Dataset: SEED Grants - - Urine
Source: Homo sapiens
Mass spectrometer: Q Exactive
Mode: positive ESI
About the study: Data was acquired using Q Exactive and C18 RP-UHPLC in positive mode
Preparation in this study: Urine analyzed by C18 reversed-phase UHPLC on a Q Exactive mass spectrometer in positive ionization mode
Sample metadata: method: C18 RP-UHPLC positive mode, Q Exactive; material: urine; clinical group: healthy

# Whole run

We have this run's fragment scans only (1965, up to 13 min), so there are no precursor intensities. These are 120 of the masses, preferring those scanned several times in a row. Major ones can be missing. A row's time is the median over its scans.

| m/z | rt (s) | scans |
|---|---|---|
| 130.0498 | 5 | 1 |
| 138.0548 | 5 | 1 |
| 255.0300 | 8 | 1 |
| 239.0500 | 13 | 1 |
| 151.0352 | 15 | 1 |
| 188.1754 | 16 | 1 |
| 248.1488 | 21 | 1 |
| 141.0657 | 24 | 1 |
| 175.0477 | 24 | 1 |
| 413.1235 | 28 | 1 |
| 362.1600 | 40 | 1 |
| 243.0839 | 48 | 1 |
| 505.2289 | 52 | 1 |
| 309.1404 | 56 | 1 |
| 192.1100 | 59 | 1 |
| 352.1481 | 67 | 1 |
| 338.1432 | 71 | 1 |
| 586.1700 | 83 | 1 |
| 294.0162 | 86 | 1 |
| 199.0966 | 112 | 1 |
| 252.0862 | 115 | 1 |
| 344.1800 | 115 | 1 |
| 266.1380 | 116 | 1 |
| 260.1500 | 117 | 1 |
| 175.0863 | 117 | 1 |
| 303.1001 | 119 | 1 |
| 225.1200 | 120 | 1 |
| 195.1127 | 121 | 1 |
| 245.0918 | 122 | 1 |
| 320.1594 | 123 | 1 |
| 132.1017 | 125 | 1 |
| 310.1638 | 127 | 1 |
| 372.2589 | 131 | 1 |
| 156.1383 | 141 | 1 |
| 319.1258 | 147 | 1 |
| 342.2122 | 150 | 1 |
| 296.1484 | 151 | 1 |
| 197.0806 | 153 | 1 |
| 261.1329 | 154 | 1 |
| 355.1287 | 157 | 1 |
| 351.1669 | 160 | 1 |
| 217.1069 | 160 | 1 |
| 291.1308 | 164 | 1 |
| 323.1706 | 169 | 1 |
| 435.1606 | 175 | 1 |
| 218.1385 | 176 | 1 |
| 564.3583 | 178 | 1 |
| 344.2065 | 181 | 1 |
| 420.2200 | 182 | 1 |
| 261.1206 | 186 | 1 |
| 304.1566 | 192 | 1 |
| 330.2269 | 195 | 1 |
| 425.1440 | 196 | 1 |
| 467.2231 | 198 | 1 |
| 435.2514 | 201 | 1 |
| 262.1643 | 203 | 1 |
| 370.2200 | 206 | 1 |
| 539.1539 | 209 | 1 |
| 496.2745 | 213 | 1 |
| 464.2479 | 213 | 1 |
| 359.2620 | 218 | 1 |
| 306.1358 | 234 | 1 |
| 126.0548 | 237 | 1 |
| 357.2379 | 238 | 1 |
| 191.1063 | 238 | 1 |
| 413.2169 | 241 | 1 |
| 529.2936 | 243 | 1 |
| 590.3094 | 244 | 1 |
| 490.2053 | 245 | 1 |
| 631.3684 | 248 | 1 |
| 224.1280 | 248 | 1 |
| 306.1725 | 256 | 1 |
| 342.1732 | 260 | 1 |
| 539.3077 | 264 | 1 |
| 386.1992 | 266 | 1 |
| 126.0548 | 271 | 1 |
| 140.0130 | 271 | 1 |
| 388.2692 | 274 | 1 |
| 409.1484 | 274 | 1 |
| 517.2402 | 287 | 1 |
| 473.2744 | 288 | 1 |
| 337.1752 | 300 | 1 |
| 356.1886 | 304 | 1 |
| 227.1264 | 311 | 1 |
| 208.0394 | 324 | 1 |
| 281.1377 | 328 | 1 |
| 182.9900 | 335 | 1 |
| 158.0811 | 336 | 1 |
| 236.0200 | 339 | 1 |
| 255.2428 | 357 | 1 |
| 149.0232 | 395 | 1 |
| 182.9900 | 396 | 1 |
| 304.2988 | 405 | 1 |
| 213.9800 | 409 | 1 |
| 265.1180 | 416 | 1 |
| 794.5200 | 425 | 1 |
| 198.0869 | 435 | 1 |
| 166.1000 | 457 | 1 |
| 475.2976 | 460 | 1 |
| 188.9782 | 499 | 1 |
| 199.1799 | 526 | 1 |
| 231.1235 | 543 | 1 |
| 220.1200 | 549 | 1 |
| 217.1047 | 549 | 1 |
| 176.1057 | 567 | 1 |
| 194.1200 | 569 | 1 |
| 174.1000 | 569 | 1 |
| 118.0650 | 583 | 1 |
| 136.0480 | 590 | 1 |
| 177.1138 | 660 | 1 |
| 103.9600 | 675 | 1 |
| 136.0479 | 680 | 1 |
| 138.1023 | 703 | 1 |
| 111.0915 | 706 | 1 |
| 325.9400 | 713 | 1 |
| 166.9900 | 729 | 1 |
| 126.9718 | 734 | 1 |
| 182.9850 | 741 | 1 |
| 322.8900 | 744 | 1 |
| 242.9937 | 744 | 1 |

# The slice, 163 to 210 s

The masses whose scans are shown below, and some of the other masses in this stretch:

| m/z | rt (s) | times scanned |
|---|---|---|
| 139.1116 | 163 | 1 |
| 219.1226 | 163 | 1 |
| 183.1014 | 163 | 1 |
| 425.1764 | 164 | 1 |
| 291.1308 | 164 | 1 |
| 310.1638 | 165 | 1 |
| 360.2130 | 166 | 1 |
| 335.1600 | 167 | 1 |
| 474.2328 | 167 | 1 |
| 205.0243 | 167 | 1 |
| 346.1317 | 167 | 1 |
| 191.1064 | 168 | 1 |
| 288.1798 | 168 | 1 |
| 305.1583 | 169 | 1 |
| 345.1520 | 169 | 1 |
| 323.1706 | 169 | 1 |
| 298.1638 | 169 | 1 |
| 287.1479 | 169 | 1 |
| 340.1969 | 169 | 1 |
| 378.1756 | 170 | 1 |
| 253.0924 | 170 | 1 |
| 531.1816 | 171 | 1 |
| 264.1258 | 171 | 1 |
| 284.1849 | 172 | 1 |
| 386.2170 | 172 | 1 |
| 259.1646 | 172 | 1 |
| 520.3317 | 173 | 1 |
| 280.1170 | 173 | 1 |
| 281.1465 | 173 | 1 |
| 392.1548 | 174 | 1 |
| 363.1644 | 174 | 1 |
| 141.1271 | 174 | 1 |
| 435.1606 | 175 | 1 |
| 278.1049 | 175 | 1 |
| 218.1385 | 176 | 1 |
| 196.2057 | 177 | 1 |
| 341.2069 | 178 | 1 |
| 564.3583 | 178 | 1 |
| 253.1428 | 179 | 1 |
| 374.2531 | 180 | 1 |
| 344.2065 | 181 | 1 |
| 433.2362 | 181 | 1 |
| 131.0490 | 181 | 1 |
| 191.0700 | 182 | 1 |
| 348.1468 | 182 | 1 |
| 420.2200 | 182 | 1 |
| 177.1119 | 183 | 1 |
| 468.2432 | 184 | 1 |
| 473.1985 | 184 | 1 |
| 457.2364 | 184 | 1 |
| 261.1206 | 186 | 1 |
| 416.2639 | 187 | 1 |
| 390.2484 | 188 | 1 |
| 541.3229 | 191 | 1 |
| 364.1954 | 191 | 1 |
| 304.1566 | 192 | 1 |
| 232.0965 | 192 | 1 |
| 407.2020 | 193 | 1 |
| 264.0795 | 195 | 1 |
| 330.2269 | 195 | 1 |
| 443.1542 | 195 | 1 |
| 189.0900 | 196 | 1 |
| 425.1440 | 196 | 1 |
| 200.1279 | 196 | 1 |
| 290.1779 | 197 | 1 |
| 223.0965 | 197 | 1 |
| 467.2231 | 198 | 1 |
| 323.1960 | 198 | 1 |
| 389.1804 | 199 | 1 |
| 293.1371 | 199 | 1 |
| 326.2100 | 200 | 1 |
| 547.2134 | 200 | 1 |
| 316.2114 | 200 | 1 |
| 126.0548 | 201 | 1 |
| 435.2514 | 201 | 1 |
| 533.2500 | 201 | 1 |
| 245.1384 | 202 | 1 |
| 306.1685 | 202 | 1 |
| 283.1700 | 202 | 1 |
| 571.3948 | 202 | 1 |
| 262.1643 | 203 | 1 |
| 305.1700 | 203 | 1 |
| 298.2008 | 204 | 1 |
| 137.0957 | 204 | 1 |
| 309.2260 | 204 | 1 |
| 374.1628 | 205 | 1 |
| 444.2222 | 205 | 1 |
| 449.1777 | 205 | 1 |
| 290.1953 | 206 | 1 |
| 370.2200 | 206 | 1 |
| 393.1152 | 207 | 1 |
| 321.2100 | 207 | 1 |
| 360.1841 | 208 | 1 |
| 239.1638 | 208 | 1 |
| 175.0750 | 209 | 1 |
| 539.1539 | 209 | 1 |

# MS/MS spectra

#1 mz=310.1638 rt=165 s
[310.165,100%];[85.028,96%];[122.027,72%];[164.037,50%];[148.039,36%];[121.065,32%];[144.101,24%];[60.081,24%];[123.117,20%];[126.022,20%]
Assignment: Fragments with one fitting formula: 123.117 C9H15+, 121.065 C8H9O+, 85.028 C4H5O2+, 60.081 C3H10N+.

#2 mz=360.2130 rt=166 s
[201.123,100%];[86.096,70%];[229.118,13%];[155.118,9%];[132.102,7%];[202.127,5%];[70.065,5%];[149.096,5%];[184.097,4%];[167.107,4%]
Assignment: [M+H]+ of C16H29N3O6; a weak lead is Asp-Ile-Ile, CCC(C)C(NC(=O)C(NC(=O)C(N)CC(=O)O)C(C)CC)C(=O)O or something close to it.
Annotated peaks:
  m/z 229.118 C10H17N2O4+
  m/z 201.123 C9H17N2O3+
  m/z 184.097 C9H14NO3+
  m/z 167.107 C10H15O2+
  m/z 155.118 C8H15N2O+
  m/z 149.096 C10H13O+
  m/z 132.102 C6H14NO2+
  m/z 86.096 C5H12N+
  m/z 70.065 C4H8N+

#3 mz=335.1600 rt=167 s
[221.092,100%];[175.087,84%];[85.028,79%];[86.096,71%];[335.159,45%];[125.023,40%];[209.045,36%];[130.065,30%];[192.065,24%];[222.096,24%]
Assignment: Probably not a sample metabolite as such: calcium adduct ion, CaC11H27N4O5+.

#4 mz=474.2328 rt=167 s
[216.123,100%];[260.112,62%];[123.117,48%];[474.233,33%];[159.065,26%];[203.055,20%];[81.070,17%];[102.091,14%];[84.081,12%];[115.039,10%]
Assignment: Best ion formula, uncertain: C22H36NO10+.
Annotated peaks:
  m/z 474.233 C22H36NO10+ (precursor)
  m/z 260.112 C11H18NO6+
  m/z 216.123 C10H18NO4+
  m/z 203.055 C8H11O6+
  m/z 159.065 C7H11O4+
  m/z 123.117 C9H15+
  m/z 115.039 C5H7O3+
  m/z 102.091 C5H12NO+
  m/z 84.081 C5H10N+
  m/z 81.070 C6H9+

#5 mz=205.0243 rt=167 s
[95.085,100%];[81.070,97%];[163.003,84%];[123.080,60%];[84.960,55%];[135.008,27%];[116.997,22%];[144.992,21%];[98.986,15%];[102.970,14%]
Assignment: Probably not a sample metabolite as such: calcium adduct ion, CaC3H9N4O4+. A better scan would help confirm this.

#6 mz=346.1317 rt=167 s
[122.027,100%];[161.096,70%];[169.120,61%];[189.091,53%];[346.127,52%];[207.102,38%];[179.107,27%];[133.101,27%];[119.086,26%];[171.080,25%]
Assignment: Fragments with one fitting formula: 133.101 C10H13+, 119.086 C9H11+.

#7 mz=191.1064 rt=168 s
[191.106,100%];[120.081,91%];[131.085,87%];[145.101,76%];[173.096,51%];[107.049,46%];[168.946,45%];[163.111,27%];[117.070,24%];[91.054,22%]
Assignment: Neutral losses: H2O to 173.096, CO to 163.111, CH2O2 to 145.101, C2H4O2 to 131.085. Fragments with one fitting formula: 145.101 C11H13+, 131.085 C10H11+, 120.081 C8H10N+, 117.070 C9H9+, 107.049 C7H7O+, 91.054 C7H7+.

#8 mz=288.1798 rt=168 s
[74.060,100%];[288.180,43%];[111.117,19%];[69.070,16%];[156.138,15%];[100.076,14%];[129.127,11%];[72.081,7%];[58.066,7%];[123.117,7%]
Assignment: Best ion formula, uncertain: C14H26NO5+.
Annotated peaks:
  m/z 288.180 C14H26NO5+ (precursor)
  m/z 156.138 C9H18NO+
  m/z 129.127 C8H17O+
  m/z 123.117 C9H15+
  m/z 111.117 C8H15+
  m/z 100.076 C5H10NO+
  m/z 74.060 C3H8NO+
  m/z 72.081 C4H10N+
  m/z 69.070 C5H9+
  m/z 58.066 C3H8N+

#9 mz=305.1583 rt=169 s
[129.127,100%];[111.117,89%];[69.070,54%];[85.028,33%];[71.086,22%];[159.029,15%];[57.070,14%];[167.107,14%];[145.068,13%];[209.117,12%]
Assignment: Neutral losses: C6H8O6 to 129.127. Ranked ion formulas (unconfirmed): C14H25O7+, score 0.60. If right, neutral C14H24O7, [M+H]+. If C14H25O7+: fragments: 209.117 C12H17O3+, 167.107 C10H15O2+, 159.029 C6H7O5+, 129.127 C8H17O+, 111.117 C8H15+, 85.028 C4H5O2+, 71.086 C5H11+, 69.070 C5H9+, 57.070 C4H9+.

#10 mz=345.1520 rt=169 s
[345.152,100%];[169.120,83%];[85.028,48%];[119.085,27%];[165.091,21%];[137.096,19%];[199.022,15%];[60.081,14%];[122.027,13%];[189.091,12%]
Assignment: Best ion formula, uncertain: C14H26NaO8+.
Annotated peaks:
  m/z 345.152 C14H26NaO8+ (precursor)
  m/z 199.022 C6H8NaO6+
  m/z 189.091 C12H13O2+
  m/z 169.120 C8H18NaO2+
  m/z 165.091 C10H13O2+
  m/z 137.096 C9H13O+
  m/z 119.085 C9H11+
  m/z 85.028 C4H5O2+

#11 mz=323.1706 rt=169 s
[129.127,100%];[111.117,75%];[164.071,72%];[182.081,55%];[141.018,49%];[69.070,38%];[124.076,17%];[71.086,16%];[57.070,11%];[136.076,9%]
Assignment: Likely formula C14H26O8 ([M+H]+, ion C14H27O8+).
Annotated peaks:
  m/z 141.018 C6H5O4+
  m/z 129.127 C8H17O+
  m/z 111.117 C8H15+
  m/z 71.086 C5H11+
  m/z 69.070 C5H9+
  m/z 57.070 C4H9+

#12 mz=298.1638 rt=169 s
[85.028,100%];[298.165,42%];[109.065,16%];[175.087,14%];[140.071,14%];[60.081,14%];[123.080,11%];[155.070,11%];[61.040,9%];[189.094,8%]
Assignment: Best ion formula, uncertain: C15H24NO5+. This ion alone may not settle the call.
Annotated peaks:
  m/z 298.165 C15H24NO5+ (precursor)
  m/z 155.070 C8H11O3+
  m/z 140.071 C7H10NO2+
  m/z 123.080 C8H11O+
  m/z 109.065 C7H9O+
  m/z 85.028 C4H5O2+
  m/z 60.081 C3H10N+

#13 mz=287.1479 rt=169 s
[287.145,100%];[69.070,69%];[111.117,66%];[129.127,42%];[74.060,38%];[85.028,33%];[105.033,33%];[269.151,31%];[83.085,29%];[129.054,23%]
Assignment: Neutral losses: C6H8O6 to 111.117. Fragments with one fitting formula: 129.127 C8H17O+, 129.054 C6H9O3+, 111.117 C8H15+, 85.028 C4H5O2+, 83.085 C6H11+, 74.060 C3H8NO+, 69.070 C5H9+.

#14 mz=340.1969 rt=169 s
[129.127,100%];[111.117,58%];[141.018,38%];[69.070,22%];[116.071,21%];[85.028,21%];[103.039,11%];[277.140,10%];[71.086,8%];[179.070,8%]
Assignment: Elutes with scan 11, and the two masses fit one molecule, C14H26O8, as [M+H]+ there and [M+NH4]+ here. From this scan alone: Fragments with one fitting formula: 129.127 C8H17O+, 116.071 C5H10NO2+, 111.117 C8H15+, 103.039 C4H7O3+, 85.028 C4H5O2+, 71.086 C5H11+, 69.070 C5H9+.

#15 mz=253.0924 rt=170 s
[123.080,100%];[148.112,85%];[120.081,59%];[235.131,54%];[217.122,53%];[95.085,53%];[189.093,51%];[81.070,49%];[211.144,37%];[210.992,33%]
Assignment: Unknown.

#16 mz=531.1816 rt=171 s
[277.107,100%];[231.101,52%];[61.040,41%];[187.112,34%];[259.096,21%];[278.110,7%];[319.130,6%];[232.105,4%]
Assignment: Ranked ion formulas (unconfirmed): C22H31N2O13+, score 0.50.

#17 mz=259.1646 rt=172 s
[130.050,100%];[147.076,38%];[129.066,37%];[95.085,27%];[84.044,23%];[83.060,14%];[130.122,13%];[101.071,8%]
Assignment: [M+H]+ of C12H22N2O4; a weak lead is 4-methylhexanoylglutamine, CCC(C)CCC(=O)NC(CCC(N)=O)C(=O)O or something close to it.
Annotated peaks:
  m/z 147.076 C5H11N2O3+
  m/z 130.122 C7H16NO+
  m/z 130.050 C5H8NO3+
  m/z 129.066 C5H9N2O2+
  m/z 101.071 C4H9N2O+
  m/z 95.085 C7H11+
  m/z 84.044 C4H6NO+
  m/z 83.060 C4H7N2+

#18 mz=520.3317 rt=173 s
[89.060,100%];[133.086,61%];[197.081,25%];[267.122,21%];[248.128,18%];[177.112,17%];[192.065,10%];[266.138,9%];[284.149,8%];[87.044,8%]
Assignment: [M+NH4]+ of C22H46O12; best candidate, uncertain: undecaethylene glycol, OCCOCCOCCOCCOCCOCCOCCOCCOCCOCCOCCO.
Possible structures for C22H46O12 [M+NH4]+ (probability):
  0.60 undecaethylene glycol, OCCOCCOCCOCCOCCOCCOCCOCCOCCOCCOCCO
  0.40 none of these
Annotated peaks:
  m/z 284.149 C14H22NO5+
  m/z 267.122 C14H19O5+
  m/z 266.138 C14H20NO4+
  m/z 248.128 C14H18NO3+
  m/z 197.081 C10H13O4+
  m/z 192.065 C10H10NO3+
  m/z 177.112 C8H17O4+
  m/z 133.086 C6H13O3+
  m/z 89.060 C4H9O2+
  m/z 87.044 C4H7O2+

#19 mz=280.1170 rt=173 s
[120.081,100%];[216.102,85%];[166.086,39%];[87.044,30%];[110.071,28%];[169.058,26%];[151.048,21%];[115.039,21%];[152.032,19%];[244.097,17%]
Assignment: [M+H]+ of C14H17NO5; best candidate, uncertain: 5-[[(1S)-1-carboxy-2-phenylethyl]amino]-5-oxopentanoic acid, O=C(O)CCCC(=O)NC(Cc1ccccc1)C(=O)O. Likely class: Carboxylic acids and derivatives.
Possible structures for C14H17NO5 [M+H]+ (probability):
  0.60 5-[[(1S)-1-carboxy-2-phenylethyl]amino]-5-oxopentanoic acid, O=C(O)CCCC(=O)NC(Cc1ccccc1)C(=O)O
  0.40 none of these
Annotated peaks:
  m/z 244.097 C14H14NO3+ loss of 2 H2O
  m/z 216.102 C13H14NO2+ loss of CH2O2 + H2O
  m/z 166.086 C9H12NO2+
  m/z 120.081 C8H10N+
  m/z 115.039 C5H7O3+
  m/z 87.044 C4H7O2+

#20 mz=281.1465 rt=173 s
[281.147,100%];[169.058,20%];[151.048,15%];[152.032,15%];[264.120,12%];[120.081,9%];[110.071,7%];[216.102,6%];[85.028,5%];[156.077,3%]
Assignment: Elutes with scan 17, and the two masses fit one molecule, C12H22N2O4, as [M+H]+ there and [M+Na]+ here. [M+Na]+ of C12H22N2O4; probably Gln-C7:0, CCCCCCC(=O)NC(CCC(N)=O)C(=O)O or a near isomer.
Annotated peaks:
  m/z 281.147 C12H22N2NaO4+ (precursor)
  m/z 264.120 C12H19NNaO4+ loss of NH3
  m/z 169.058 C5H10N2NaO3+
  m/z 152.032 C5H7NNaO3+
  m/z 151.048 C5H8N2NaO2+
  m/z 120.081 C8H10N+
  m/z 85.028 C4H5O2+

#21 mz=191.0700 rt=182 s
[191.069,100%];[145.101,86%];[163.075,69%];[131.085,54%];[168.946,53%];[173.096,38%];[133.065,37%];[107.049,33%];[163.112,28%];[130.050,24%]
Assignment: Best ion formula, uncertain: C11H11O3+.

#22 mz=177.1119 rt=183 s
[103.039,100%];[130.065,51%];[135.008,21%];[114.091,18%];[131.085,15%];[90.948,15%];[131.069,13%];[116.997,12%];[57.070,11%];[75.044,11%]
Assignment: Likely formula C8H16O4 ([M+H]+, ion C8H17O4+). Much of the strong signal is not assigned to this ion.

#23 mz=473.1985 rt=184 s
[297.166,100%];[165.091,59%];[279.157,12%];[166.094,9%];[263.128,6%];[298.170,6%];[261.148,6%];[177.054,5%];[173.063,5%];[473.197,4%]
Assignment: Likely formula C20H34O11 ([M+Na]+, ion C20H34NaO11+). A better scan would help confirm this.
Annotated peaks:
  m/z 473.197 C20H34NaO11+ (precursor)
  m/z 297.166 C14H26NaO5+
  m/z 279.157 C14H24NaO4+
  m/z 177.054 C10H9O3+
  m/z 165.091 C10H13O2+

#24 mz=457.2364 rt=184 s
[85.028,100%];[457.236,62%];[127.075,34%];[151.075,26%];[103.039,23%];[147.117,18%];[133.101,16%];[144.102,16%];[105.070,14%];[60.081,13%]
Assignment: Best ion formula, uncertain: C22H37N2O6S+.
Annotated peaks:
  m/z 457.236 C22H37N2O6S+ (precursor)
  m/z 151.075 C9H11O2+
  m/z 147.117 C11H15+
  m/z 144.102 C7H14NO2+
  m/z 133.101 C10H13+
  m/z 127.075 C7H11O2+
  m/z 105.070 C8H9+
  m/z 103.039 C4H7O3+
  m/z 85.028 C4H5O2+
  m/z 60.081 C3H10N+

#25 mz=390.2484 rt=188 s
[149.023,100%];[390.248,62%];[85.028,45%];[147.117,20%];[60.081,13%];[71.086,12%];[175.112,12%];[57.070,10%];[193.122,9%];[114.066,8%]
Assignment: Likely formula C19H35NO7 ([M+H]+, ion C19H36NO7+). A better scan would help confirm this.
Annotated peaks:
  m/z 390.248 C19H36NO7+ (precursor)
  m/z 193.122 C12H17O2+
  m/z 175.112 C12H15O+
  m/z 149.023 C8H5O3+
  m/z 147.117 C11H15+
  m/z 85.028 C4H5O2+
  m/z 71.086 C5H11+
  m/z 60.081 C3H10N+
  m/z 57.070 C4H9+

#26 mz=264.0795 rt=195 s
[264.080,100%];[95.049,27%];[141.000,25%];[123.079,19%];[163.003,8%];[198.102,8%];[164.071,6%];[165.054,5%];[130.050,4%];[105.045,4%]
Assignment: [M+H]+ of C12H13N3O2S, probably N-(4,6-dimethylpyrimidin-2-yl)benzenesulfonamide, Cc1cc(C)nc(NS(=O)(=O)c2ccccc2)n1. Likely class: Benzene and substituted derivatives.
Possible structures for C12H13N3O2S [M+H]+ (probability):
  0.72 N-(4,6-dimethylpyrimidin-2-yl)benzenesulfonamide, Cc1cc(C)nc(NS(=O)(=O)c2ccccc2)n1
  0.28 none of these
Annotated peaks:
  m/z 264.080 C12H14N3O2S+ (precursor)
  m/z 198.102 C12H12N3+ loss of H2O2S
  m/z 164.071 C9H10NO2+
  m/z 141.000 C6H5O2S+ from *S(=O)(=O)c1ccccc1
  m/z 123.079 C6H9N3+•
  m/z 105.045 C6H5N2+
  m/z 95.049 C6H7O+

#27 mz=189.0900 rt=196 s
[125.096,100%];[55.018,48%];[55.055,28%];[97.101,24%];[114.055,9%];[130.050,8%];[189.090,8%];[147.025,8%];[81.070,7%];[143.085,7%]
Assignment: Best ion formula, uncertain: C12H13O2+.

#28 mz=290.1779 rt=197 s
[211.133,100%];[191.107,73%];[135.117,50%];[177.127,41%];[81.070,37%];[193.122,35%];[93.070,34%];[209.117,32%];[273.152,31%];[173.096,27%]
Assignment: The ion is C14H28NO3S+. A better scan would help confirm this.
Annotated peaks:
  m/z 273.152 C14H25O3S+ loss of NH3
  m/z 211.133 C12H19O3+
  m/z 193.122 C12H17O2+
  m/z 177.127 C12H17O+
  m/z 135.117 C10H15+
  m/z 93.070 C7H9+
  m/z 81.070 C6H9+

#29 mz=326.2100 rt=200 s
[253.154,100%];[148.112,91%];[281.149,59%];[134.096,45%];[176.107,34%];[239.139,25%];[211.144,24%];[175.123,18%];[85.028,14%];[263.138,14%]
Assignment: Fragments with one fitting formula: 148.112 C10H14N+, 134.096 C9H12N+, 85.028 C4H5O2+.

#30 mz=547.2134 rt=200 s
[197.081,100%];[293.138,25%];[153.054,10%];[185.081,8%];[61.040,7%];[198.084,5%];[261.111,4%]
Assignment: Fragments with one fitting formula: 153.054 C8H9O3+. Ranked ion formulas (unconfirmed): C23H35N2O13+, score 0.36.

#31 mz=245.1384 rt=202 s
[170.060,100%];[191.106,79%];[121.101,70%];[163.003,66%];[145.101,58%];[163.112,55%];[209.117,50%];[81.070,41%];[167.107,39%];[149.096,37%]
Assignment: Likely formula C12H20O5 ([M+H]+, ion C12H21O5+).
Annotated peaks:
  m/z 209.117 C12H17O3+ loss of 2 H2O
  m/z 191.106 C12H15O2+ loss of 3 H2O
  m/z 167.107 C10H15O2+ loss of C2H6O3
  m/z 163.112 C11H15O+
  m/z 149.096 C10H13O+
  m/z 145.101 C11H13+
  m/z 121.101 C9H13+
  m/z 81.070 C6H9+

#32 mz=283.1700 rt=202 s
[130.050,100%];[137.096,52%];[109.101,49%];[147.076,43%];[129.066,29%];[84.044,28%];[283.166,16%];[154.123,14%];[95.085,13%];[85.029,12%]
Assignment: Fragments with one fitting formula: 137.096 C9H13O+, 109.101 C8H13+, 95.085 C7H11+, 85.029 C4H5O2+.

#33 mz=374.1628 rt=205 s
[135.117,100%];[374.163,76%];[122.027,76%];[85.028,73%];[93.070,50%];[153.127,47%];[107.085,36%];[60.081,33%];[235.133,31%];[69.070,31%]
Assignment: The ion is C17H28NO6S+. A better scan would help confirm this.
Annotated peaks:
  m/z 374.163 C17H28NO6S+ (precursor)
  m/z 235.133 C14H19O3+
  m/z 153.127 C10H17O+
  m/z 135.117 C10H15+
  m/z 122.027 C3H8NO2S+
  m/z 107.085 C8H11+
  m/z 93.070 C7H9+
  m/z 85.028 C4H5O2+
  m/z 69.070 C5H9+
  m/z 60.081 C3H10N+

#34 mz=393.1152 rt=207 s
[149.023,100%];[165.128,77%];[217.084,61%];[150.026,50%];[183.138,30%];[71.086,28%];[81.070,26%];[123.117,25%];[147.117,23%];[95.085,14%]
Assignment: Likely formula C17H22O9 ([M+Na]+, ion C17H22NaO9+).
Annotated peaks:
  m/z 217.084 C11H14NaO3+
  m/z 183.138 C11H19O2+
  m/z 165.128 C11H17O+
  m/z 149.023 C8H5O3+
  m/z 147.117 C11H15+
  m/z 123.117 C9H15+
  m/z 95.085 C7H11+
  m/z 81.070 C6H9+
  m/z 71.086 C5H11+

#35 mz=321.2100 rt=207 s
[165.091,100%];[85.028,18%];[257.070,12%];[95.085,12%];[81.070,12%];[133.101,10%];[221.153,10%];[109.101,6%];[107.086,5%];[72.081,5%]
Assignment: Fragments with one fitting formula: 133.101 C10H13+, 109.101 C8H13+, 107.086 C8H11+, 95.085 C7H11+, 85.028 C4H5O2+, 81.070 C6H9+, 72.081 C4H10N+.

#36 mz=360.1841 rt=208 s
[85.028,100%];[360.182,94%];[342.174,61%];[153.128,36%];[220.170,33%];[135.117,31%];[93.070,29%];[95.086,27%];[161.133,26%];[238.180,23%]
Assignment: Neutral losses: H2O to 342.174. Ranked ion formulas (unconfirmed): C17H30NO5S+, score 0.82. If C17H30NO5S+: assigned ions: 342.174 C17H28NO4S+, 238.180 C14H24NO2+, 220.170 C14H22NO+, 161.133 C12H17+, 153.128 C10H17O+, 135.117 C10H15+, 95.086 C7H11+, 93.070 C7H9+, 85.028 C4H5O2+.

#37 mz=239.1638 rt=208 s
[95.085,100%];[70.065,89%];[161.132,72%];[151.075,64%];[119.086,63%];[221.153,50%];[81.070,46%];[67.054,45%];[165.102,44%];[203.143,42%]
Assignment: Neutral losses: H2O to 221.153, 2 H2O to 203.143. Fragments with one fitting formula: 165.102 C9H13N2O+, 161.132 C12H17+, 119.086 C9H11+, 95.085 C7H11+, 81.070 C6H9+, 67.054 C5H7+.

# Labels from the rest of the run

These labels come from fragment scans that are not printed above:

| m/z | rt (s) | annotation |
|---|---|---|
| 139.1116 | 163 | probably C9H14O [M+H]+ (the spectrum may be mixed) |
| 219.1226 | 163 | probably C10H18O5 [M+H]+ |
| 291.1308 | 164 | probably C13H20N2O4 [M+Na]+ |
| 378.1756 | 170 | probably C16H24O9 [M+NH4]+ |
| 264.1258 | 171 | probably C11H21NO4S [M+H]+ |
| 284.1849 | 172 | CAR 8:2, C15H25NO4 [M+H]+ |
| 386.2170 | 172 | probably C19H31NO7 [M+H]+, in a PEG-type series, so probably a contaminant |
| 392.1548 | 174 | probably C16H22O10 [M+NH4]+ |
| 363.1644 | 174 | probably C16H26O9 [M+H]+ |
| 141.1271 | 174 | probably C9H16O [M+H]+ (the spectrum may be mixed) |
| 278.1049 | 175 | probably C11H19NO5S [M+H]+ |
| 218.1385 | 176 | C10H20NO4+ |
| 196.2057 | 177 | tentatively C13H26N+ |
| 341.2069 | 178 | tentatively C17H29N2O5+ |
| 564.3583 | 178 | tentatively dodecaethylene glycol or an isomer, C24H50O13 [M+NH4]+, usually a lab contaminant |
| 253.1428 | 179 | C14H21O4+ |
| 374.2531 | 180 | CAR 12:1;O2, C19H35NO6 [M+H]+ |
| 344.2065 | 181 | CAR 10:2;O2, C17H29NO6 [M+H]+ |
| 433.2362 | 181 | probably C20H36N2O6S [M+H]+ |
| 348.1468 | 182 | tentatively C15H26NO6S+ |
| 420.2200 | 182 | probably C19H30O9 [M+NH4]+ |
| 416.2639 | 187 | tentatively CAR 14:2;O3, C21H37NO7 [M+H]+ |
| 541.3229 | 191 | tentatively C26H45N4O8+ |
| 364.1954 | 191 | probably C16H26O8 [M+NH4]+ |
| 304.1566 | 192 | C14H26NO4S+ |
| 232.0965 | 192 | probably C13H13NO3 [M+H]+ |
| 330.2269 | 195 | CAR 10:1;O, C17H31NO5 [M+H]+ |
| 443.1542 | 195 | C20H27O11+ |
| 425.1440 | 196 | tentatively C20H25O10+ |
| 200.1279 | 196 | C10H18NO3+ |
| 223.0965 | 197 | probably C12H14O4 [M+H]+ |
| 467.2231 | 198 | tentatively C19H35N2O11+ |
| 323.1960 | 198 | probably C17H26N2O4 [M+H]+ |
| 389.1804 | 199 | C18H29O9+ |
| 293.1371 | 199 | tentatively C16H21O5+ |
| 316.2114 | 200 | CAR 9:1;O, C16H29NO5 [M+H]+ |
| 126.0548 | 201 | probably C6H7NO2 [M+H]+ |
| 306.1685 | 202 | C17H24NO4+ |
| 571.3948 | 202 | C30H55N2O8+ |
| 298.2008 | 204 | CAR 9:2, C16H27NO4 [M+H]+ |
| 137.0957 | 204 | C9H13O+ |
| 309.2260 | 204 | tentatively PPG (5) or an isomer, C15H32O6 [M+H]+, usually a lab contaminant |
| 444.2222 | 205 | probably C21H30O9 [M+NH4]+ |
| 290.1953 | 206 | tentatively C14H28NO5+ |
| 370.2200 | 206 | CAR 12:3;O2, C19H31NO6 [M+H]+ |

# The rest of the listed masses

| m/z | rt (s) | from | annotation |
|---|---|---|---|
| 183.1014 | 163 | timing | probably [M+H-2H2O]+ of the molecule that gives 219.1226 (C10H18O5) |
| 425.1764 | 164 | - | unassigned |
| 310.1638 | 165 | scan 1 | unassigned |
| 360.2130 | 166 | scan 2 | tentatively Asp-Ile-Ile or an isomer, C16H29N3O6 [M+H]+ |
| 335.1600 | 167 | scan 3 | probably a calcium adduct ion |
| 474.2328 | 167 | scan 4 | tentatively C22H36NO10+ |
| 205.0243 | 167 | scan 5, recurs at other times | probably a calcium adduct ion (perhaps background, or a peak's tail) |
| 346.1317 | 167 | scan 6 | unassigned |
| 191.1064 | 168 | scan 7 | unassigned |
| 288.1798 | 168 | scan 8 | tentatively C14H26NO5+ |
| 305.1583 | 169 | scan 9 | unassigned |
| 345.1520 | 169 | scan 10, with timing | probably [M+Na]+ of the molecule that gives 323.1706 (C14H26O8) |
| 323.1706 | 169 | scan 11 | probably C14H26O8 [M+H]+ |
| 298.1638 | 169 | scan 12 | tentatively C15H24NO5+, in a PEG-type series, so probably a contaminant |
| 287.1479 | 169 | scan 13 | unassigned |
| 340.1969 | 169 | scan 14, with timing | probably [M+NH4]+ of the molecule that gives 323.1706 (C14H26O8) |
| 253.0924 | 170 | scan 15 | unassigned |
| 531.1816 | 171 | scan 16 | unassigned |
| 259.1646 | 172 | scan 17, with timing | tentatively 4-methylhexanoylglutamine or an isomer, C12H22N2O4 [M+H]+, though it may just be [M+H]+ of the molecule that gives 281.1465 (likely Gln-C7:0 or an isomer) |
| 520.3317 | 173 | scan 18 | tentatively undecaethylene glycol, C22H46O12 [M+NH4]+, usually a lab contaminant |
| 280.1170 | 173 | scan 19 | tentatively 5-[[(1S)-1-carboxy-2-phenylethyl]amino]-5-oxopentanoic acid, C14H17NO5 [M+H]+ |
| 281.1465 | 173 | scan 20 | likely Gln-C7:0 or an isomer, C12H22N2O4 [M+Na]+ |
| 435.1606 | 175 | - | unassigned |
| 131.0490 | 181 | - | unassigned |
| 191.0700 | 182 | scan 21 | tentatively C11H11O3+ |
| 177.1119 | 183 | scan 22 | probably C8H16O4 [M+H]+ (the spectrum may be mixed) |
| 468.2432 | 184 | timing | probably [M+NH4]+ of the molecule that gives 473.1985 (C20H34O11) |
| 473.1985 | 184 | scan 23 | probably C20H34O11 [M+Na]+ |
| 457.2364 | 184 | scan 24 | tentatively C22H37N2O6S+ |
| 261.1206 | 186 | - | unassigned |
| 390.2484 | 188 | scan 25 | probably C19H35NO7 [M+H]+ |
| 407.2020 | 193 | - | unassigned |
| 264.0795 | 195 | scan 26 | likely N-(4,6-dimethylpyrimidin-2-yl)benzenesulfonamide, C12H13N3O2S [M+H]+, often an added standard |
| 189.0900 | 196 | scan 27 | tentatively C12H13O2+ |
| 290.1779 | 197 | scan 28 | probably C14H28NO3S+ |
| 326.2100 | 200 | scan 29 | unassigned |
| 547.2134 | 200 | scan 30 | unassigned |
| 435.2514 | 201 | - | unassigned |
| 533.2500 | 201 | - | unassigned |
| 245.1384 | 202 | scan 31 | probably C12H20O5 [M+H]+ |
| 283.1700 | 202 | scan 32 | unassigned |
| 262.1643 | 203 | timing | probably [M+NH4]+ of the molecule that gives 245.1384 (C12H20O5) |
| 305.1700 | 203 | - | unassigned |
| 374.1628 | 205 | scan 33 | probably C17H28NO6S+ |
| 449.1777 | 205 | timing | probably [M+Na]+ of the molecule that gives 444.2222 (C21H30O9) |
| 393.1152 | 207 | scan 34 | probably C17H22O9 [M+Na]+ |
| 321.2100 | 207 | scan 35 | unassigned |
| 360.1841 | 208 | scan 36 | unassigned |
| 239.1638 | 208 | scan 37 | unassigned |
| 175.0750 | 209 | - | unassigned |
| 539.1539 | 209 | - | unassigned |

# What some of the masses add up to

- At 163 s, 2 masses probably come from one molecule, C10H18O5: 219.1226 [M+H]+ and 183.1014 [M+H-2H2O]+.
- At 169 s, 3 masses probably come from one molecule, C14H26O8: 323.1706 [M+H]+, 345.1520 [M+Na]+ and 340.1969 [M+NH4]+.
- At 184 s, 2 masses probably come from one molecule, C20H34O11: 473.1985 [M+Na]+ and 468.2432 [M+NH4]+.
- At 202 s, 2 masses probably come from one molecule, C12H20O5: 245.1384 [M+H]+ and 262.1643 [M+NH4]+.
- At 205 s, 2 masses probably come from one molecule, C21H30O9: 444.2222 [M+NH4]+ and 449.1777 [M+Na]+.